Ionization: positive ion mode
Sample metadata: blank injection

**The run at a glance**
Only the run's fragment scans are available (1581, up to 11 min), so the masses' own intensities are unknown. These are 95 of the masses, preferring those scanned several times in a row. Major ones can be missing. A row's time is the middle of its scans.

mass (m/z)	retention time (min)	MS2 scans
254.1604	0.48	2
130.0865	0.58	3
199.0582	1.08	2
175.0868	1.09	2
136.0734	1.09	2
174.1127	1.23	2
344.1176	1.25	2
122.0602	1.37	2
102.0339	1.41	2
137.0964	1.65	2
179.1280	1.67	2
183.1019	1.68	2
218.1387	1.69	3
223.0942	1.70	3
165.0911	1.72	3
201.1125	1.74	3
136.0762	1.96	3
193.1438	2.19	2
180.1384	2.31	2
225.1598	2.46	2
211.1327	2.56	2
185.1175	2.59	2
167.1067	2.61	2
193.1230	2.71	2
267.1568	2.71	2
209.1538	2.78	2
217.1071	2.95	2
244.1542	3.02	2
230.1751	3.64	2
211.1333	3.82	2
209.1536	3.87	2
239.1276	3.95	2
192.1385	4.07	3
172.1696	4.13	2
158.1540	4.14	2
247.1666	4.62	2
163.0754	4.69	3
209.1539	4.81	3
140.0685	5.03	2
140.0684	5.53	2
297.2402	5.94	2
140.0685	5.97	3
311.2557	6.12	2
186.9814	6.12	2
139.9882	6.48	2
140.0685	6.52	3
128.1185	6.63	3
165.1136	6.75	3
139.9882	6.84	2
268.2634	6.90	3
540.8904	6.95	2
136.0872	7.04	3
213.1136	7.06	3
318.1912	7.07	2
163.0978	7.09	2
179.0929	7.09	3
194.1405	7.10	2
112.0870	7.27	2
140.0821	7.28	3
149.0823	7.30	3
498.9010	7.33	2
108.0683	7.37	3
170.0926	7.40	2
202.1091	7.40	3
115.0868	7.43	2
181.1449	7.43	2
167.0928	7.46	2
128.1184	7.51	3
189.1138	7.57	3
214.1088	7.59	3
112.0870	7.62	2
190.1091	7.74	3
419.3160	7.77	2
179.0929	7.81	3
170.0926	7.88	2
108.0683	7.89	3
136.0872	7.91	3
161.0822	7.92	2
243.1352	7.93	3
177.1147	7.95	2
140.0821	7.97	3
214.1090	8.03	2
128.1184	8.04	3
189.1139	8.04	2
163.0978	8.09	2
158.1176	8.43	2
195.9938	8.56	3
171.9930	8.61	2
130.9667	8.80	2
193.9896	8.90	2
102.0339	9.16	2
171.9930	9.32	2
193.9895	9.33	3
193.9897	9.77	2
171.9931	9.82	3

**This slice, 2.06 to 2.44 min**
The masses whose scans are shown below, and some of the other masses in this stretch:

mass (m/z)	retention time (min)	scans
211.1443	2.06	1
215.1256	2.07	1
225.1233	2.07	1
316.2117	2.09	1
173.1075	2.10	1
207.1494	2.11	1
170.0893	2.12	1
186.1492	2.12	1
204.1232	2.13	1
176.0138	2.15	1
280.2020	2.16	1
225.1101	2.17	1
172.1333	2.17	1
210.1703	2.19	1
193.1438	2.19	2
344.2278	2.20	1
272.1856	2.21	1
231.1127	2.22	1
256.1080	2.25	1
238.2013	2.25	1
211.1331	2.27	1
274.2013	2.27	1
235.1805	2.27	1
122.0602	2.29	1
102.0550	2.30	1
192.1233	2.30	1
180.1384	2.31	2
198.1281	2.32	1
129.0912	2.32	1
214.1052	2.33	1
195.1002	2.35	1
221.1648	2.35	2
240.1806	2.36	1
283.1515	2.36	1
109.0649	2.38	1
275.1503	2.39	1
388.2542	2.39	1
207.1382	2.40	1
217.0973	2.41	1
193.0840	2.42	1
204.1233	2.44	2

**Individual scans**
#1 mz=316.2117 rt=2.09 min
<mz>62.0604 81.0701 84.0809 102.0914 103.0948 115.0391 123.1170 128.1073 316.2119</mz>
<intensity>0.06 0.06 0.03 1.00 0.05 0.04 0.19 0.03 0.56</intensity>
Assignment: C16H30NO5+; most likely C16H29NO5 as [M+H]+. No structure assigned. Likely class: Fatty Acyls.
Structure candidates for C16H29NO5 [M+H]+, most likely first: COC(=O)CCC(=O)OCCN1C(C)(C)CC(O)CC1(C)C (0.11); CC1(C)CC(OC(=O)CCCC(=O)O)CC(C)(C)N1CCO (in silico) (0.03); COC(=O)CCC(=O)OC1CC(C)(C)N(CCO)C(C)(C)C1 (in silico) (0.03); none of these (0.83)
Peaks: 62.0604 C2H8NO+; 81.0701 C6H9+; 102.0914 C5H12NO+; 115.0391 C5H7O3+; 123.1170 C9H15+; 316.2119 C16H30NO5+ precursor

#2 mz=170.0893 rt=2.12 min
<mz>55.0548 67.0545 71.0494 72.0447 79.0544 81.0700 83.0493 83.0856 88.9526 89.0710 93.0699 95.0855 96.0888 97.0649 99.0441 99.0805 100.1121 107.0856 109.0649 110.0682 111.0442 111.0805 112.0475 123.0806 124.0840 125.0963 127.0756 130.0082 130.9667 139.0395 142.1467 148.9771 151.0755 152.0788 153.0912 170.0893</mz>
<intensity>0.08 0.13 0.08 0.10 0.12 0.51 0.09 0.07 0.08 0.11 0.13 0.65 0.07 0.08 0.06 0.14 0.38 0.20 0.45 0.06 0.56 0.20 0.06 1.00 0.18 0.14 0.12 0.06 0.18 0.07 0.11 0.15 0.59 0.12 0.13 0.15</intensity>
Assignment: C9H13O3+; most likely C9H12O3 as [M+H]+. No structure assigned. The selected precursor is its M+1 isotope peak.

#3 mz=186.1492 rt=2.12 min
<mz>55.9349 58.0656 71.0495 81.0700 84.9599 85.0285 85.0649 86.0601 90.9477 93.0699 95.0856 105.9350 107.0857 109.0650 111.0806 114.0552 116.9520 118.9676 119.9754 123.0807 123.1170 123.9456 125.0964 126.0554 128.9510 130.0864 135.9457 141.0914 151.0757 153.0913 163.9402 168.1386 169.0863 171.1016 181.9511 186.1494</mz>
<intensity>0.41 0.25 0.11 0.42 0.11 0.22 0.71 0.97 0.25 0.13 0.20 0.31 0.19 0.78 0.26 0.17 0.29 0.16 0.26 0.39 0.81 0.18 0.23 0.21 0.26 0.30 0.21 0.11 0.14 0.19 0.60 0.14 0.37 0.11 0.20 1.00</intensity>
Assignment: Ion formula C10H20NO2+; adduct and structure open.
Peaks: 58.0656 C3H8N+; 71.0495 C4H7O+; 81.0700 C6H9+; 85.0285 C4H5O2+; 85.0649 C5H9O+; 86.0601 C4H8NO+; 93.0699 C7H9+; 95.0856 C7H11+ (loss of C3H9NO2); 107.0857 C8H11+; 109.0650 C7H9O+; 111.0806 C7H11O+ (loss of C3H9NO); 114.0552 C5H8NO2+ (loss of C5H12); 123.0807 C8H11O+; 123.1170 C9H15+ (loss of CH5NO2); 125.0964 C8H13O+ (loss of C2H7NO); 130.0864 C6H12NO2+ (loss of C4H8); 141.0914 C8H13O2+ (loss of C2H7N); 168.1386 C10H18NO+ (loss of H2O); 186.1494 C10H20NO2+ precursor

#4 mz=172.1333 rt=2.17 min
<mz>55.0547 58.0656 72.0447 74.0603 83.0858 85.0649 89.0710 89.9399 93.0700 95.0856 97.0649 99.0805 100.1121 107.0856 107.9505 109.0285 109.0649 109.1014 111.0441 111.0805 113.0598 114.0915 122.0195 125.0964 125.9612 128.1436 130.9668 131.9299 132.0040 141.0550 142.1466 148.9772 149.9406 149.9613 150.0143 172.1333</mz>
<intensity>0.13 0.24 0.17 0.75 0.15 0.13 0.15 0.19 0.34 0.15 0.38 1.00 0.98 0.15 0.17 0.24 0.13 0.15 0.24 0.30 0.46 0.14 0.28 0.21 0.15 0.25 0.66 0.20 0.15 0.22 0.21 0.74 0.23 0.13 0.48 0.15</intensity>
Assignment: Ion formula C9H18NO2+; adduct and structure open. May be an in-source fragment.
Peaks: 55.0547 C4H7+; 58.0656 C3H8N+; 72.0447 C3H6NO+; 74.0603 C3H8NO+ (loss of C6H10O); 83.0858 C6H11+ (loss of C3H7NO2); 85.0649 C5H9O+ (loss of C4H9NO); 93.0700 C7H9+; 95.0856 C7H11+ (loss of C2H7NO2); 97.0649 C6H9O+ (loss of C3H9NO); 99.0805 C6H11O+ (loss of C3H7NO); 100.1121 C6H14N+ (loss of C3H4O2); 107.0856 C8H11+; 109.0649 C7H9O+; 109.1014 C8H13+ (loss of CH5NO2); 111.0805 C7H11O+ (loss of C2H7NO); 113.0598 C6H9O2+ (loss of C3H9N); 114.0915 C6H12NO+ (loss of C3H6O); 125.0964 C8H13O+ (loss of CH5NO); 128.1436 C8H18N+ (loss of CO2); 172.1333 C9H18NO2+ precursor

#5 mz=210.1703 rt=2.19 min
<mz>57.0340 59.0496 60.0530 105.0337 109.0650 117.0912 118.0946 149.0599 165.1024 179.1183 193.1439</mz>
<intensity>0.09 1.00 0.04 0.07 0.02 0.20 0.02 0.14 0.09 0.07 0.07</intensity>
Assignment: C9H24NO4+; most likely C9H20O4 as [M+NH4]+. No structure assigned. Likely class: Organooxygen compounds.
Structure candidates for C9H20O4 [M+NH4]+, most likely first: 2-[2-(2-hydroxypropoxy)propoxy]propan-1-ol, CC(O)COC(C)COC(C)CO (0.08); 3-[3-(3-hydroxypropoxy)propoxy]propan-1-ol, OCCCOCCCOCCCO (0.08); none of these (0.84)
Peaks: 57.0340 C3H5O+; 59.0496 C3H7O+; 117.0912 C6H13O2+; 193.1439 C9H21O4+ (loss of NH3)

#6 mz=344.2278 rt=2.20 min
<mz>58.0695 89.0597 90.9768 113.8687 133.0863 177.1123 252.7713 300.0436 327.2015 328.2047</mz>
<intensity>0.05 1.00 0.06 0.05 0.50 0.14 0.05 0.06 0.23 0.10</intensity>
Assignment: heptaethylene glycol, OCCOCCOCCOCCOCCOCCOCCO; C14H30O8, [M+NH4]+. No standard was run. Likely class: Organooxygen compounds.
Structure candidates for C14H30O8 [M+NH4]+, most likely first: heptaethylene glycol, OCCOCCOCCOCCOCCOCCOCCO (0.94); none of these (0.06)
Peaks: 89.0597 C4H9O2+ (piece *CCOCCO); 133.0863 C6H13O3+ (piece *CCOCCOCCO); 177.1123 C8H17O4+ (piece *CCOCCOCCOCCO); 327.2015 C14H31O8+ (loss of NH3)

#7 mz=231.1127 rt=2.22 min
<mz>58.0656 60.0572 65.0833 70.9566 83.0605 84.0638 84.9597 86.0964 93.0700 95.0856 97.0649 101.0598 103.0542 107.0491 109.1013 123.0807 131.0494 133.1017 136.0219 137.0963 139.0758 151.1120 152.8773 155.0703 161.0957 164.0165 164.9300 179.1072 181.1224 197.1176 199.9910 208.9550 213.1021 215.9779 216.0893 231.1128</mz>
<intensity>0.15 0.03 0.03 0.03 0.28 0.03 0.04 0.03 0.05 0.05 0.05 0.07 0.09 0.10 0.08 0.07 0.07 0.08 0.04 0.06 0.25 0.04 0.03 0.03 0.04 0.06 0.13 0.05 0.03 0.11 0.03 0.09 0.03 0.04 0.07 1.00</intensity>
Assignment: Ion formula probably C13H15N2O2+.
Peaks: 58.0656 C3H8N+; 83.0605 C4H7N2+; 93.0700 C7H9+; 95.0856 C7H11+; 97.0649 C6H9O+; 101.0598 C5H9O2+; 103.0542 C8H7+; 107.0491 C7H7O+; 123.0807 C8H11O+; 131.0494 C9H7O+; 133.1017 C10H13+ (loss of C3H2N2O2); 137.0963 C9H13O+ (loss of C4H2N2O); 139.0758 C8H11O2+ (loss of C5H4N2); 161.0957 C11H13O+ (loss of C2H2N2O); 213.1021 C13H13N2O+ (loss of H2O); 216.0893 C12H12N2O2+•; 231.1128 C13H15N2O2+ precursor

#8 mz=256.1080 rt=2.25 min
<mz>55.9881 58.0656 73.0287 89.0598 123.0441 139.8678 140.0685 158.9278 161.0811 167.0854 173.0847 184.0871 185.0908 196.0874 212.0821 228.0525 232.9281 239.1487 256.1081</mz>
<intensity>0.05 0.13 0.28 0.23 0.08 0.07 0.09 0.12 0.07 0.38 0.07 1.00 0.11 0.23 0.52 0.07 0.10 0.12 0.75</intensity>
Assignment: Level 4: C14H13N3O2 | [M+H]+.
Peaks: 58.0656 C3H8N+; 73.0287 C3H5O2+; 123.0441 C7H7O2+; 167.0854 C13H11+ (loss of CH3N3O2); 184.0871 C11H10N3+ (loss of C3H4O2); 196.0874 C12H10N3+ (loss of C2H4O2); 212.0821 C12H10N3O+ (loss of C2H4O); 256.1081 C14H14N3O2+ precursor

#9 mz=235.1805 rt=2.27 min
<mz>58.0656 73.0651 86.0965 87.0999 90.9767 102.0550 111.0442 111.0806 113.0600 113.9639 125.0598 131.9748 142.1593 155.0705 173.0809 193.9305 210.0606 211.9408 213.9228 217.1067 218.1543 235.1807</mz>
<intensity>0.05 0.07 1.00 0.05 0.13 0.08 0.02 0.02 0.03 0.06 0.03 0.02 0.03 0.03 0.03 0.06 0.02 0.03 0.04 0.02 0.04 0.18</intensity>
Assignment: C14H23N2O+; most likely C14H22N2O as [M+H]+. No structure assigned.
Peaks: 58.0656 C3H8N+; 73.0651 C4H9O+; 86.0965 C5H12N+; 235.1807 C14H23N2O+ precursor

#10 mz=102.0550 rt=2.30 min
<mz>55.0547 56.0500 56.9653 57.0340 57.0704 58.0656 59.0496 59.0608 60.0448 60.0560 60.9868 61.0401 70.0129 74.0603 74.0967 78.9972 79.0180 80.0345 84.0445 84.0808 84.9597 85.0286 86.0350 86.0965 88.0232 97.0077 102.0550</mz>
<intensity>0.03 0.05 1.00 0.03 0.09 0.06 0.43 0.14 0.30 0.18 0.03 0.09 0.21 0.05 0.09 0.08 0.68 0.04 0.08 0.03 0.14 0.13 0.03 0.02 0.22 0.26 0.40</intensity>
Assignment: Ion formula probably C4H8NO2+. Some main peaks are unassigned, so the spectrum may be mixed.

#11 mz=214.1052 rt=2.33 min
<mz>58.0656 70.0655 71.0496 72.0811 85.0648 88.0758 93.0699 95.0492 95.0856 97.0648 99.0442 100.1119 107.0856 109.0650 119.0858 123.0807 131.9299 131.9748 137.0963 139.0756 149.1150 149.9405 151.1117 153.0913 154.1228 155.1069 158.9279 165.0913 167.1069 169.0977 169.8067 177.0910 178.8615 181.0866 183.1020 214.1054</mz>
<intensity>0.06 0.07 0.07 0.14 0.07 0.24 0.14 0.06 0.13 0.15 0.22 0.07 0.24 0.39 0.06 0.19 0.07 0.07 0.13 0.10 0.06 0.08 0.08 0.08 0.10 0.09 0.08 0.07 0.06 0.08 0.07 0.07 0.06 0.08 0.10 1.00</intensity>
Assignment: Ion formula probably C8H17NNaO4+. This ion alone may not settle the call.
Peaks: 58.0656 C3H8N+; 70.0655 C4H8N+; 71.0496 C4H7O+; 72.0811 C4H10N+; 85.0648 C5H9O+; 88.0758 C4H10NO+; 93.0699 C7H9+; 95.0492 C6H7O+; 95.0856 C7H11+; 97.0648 C6H9O+; 99.0442 C5H7O2+; 100.1119 C6H14N+; 107.0856 C8H11+; 109.0650 C7H9O+; 123.0807 C8H11O+; 139.0756 C8H11O2+; 214.1054 C8H17NNaO4+ precursor

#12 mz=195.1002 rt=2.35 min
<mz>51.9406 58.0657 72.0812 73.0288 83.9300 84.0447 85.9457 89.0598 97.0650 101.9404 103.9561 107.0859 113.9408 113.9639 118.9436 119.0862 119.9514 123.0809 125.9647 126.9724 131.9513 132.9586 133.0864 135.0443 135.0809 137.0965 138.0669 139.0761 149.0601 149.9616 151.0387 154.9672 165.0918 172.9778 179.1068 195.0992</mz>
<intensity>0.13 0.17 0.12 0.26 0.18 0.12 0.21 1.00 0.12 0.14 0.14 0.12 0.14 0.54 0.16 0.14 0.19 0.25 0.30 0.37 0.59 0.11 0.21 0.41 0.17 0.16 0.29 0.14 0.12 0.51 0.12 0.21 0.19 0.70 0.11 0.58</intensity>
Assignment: Low-mass fragments fit 139.0761 C8H11O2+, 137.0965 C9H13O+, 135.0809 C9H11O+, 133.0864 C6H13O3+, 123.0809 C8H11O+, 107.0859 C8H11+, 97.0650 C6H9O+, 89.0598 C4H9O2+, 73.0288 C3H5O2+, 72.0812 C4H10N+, 58.0657 C3H8N+. Commonly read as 133.0864 (polyethylene glycol unit), 89.0598 (polyethylene glycol unit), though other structures fit.

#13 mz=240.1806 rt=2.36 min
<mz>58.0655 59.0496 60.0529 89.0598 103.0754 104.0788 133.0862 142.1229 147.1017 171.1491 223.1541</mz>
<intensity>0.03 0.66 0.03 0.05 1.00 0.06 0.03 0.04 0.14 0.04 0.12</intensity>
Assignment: Tetraglyme, COCCOCCOCCOCCOC; C10H22O5, [M+NH4]+. No standard was run. Likely class: Organooxygen compounds.
Structure candidates for C10H22O5 [M+NH4]+, most likely first: Tetraglyme, COCCOCCOCCOCCOC (0.98); none of these (0.02)
Peaks: 59.0496 C3H7O+; 89.0598 C4H9O2+ (piece *COCCOC); 103.0754 C5H11O2+ (piece *CCOCCOC); 147.1017 C7H15O3+ (piece *CCOCCOCCOC); 223.1541 C10H23O5+ (loss of NH3)

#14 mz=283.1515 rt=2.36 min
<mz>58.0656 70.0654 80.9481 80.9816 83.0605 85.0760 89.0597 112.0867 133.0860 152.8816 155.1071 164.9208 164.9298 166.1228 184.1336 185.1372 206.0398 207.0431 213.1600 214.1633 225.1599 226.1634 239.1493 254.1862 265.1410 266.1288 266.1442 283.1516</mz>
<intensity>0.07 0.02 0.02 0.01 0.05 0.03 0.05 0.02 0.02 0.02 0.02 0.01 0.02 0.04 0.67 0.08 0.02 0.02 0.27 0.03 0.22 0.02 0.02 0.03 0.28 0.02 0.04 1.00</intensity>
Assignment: Ion formula probably C13H24NaO5+. This scan alone may not settle the call.

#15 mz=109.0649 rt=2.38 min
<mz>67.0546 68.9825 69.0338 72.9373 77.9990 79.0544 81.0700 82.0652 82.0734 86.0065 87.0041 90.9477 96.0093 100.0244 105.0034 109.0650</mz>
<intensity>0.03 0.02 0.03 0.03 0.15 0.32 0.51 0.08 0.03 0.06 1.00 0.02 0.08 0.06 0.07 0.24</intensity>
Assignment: Ion formula C7H9O+; adduct and structure open. May be an in-source fragment. Some main peaks are unassigned, so the spectrum may be mixed.

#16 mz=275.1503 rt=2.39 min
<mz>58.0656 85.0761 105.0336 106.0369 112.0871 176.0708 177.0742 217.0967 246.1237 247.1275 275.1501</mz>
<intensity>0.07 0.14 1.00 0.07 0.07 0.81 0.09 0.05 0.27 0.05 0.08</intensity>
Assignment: Formula candidates: C14H19N4O2+ 0.88. Top candidate: [M+H]+ of C14H18N4O2. If C14H19N4O2+: assigned ions: 246.1237 C13H16N3O2+, 217.0967 C12H13N2O2+, 176.0708 C10H10NO2+, 112.0871 C5H10N3+, 105.0336 C7H5O+, 85.0761 C4H9N2+, 58.0656 C3H8N+.

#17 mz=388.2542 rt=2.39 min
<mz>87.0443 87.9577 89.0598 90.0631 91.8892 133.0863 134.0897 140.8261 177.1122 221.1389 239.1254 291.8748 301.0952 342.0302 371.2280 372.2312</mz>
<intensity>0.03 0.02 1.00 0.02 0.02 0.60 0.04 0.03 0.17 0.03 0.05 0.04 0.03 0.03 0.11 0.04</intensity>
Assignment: Likely Octaethylene glycol, OCCOCCOCCOCCOCCOCCOCCOCCO (C16H34O9, [M+NH4]+). Likely class: Organooxygen compounds.
Structure candidates for C16H34O9 [M+NH4]+, most likely first: Octaethylene glycol, OCCOCCOCCOCCOCCOCCOCCOCCO (0.89); none of these (0.11)
Peaks: 89.0598 C4H9O2+ (piece *CCOCCO); 133.0863 C6H13O3+ (piece *CCOCCOCCO); 177.1122 C8H17O4+ (piece *CCOCCOCCOCCO); 371.2280 C16H35O9+ (loss of NH3)

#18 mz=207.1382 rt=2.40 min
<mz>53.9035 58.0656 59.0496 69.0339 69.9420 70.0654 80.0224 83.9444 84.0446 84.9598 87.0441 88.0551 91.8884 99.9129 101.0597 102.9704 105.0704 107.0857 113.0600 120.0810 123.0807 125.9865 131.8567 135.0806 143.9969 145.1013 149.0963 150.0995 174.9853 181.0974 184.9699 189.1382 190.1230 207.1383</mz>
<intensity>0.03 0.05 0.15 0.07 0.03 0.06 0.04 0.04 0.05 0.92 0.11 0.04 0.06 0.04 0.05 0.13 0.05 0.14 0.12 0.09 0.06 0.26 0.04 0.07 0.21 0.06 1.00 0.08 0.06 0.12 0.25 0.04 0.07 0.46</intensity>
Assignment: Ion formula C13H19O2+; adduct and structure open. This scan alone may not settle the call.

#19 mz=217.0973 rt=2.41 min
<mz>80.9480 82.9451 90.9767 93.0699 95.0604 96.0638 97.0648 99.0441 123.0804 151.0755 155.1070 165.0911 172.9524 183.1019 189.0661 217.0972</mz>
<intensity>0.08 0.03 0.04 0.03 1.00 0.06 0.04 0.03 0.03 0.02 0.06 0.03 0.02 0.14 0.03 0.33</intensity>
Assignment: Ion formula probably C12H13N2O2+.
Peaks: 95.0604 C5H7N2+; 217.0972 C12H13N2O2+ precursor

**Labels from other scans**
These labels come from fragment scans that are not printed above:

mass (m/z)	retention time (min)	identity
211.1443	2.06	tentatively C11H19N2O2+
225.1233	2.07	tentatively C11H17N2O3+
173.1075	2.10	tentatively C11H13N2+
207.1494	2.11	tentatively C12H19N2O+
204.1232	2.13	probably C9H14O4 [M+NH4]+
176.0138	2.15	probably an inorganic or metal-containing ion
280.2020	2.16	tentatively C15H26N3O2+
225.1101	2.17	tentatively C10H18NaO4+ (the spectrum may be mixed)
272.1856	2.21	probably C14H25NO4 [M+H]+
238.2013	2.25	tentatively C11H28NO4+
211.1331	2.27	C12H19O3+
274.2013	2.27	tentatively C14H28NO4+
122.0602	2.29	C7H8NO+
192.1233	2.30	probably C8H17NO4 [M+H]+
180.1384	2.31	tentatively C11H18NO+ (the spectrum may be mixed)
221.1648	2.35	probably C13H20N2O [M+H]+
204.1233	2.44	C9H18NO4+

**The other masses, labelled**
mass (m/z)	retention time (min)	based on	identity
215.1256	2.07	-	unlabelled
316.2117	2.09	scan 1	probably C16H29NO5 [M+H]+
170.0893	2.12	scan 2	perhaps an isotope peak of C9H13O3+
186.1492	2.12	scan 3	C10H20NO2+
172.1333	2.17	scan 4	C9H18NO2+
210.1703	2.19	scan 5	probably C9H20O4 [M+NH4]+
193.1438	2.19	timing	probably [M+H]+ of the molecule that gives 210.1703 (C9H20O4)
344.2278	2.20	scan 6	heptaethylene glycol, C14H30O8 [M+NH4]+, usually a lab contaminant
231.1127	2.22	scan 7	tentatively C13H15N2O2+
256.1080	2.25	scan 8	probably C14H13N3O2 [M+H]+
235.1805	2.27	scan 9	probably C14H22N2O [M+H]+
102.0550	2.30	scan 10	tentatively C4H8NO2+ (the spectrum may be mixed)
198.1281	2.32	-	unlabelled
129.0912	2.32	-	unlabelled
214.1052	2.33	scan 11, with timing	probably [M+Na]+ of the molecule that gives 192.1233 (C8H17NO4)
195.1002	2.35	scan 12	unlabelled
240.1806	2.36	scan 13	Tetraglyme, C10H22O5 [M+NH4]+, usually a lab contaminant
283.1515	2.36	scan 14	tentatively C13H24NaO5+
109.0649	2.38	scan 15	probably C7H9O+ (the spectrum may be mixed)
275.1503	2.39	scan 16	unlabelled
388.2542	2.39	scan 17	likely Octaethylene glycol, C16H34O9 [M+NH4]+, usually a lab contaminant
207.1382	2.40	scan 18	probably C13H19O2+
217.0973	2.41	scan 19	tentatively C12H13N2O2+
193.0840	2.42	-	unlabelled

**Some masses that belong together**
- At 2.19 min, 2 masses probably come from one molecule, C9H20O4: 210.1703 [M+NH4]+ and 193.1438 [M+H]+.
- At 2.30 min, 2 masses probably come from one molecule, C8H17NO4: 192.1233 [M+H]+ and 214.1052 [M+Na]+.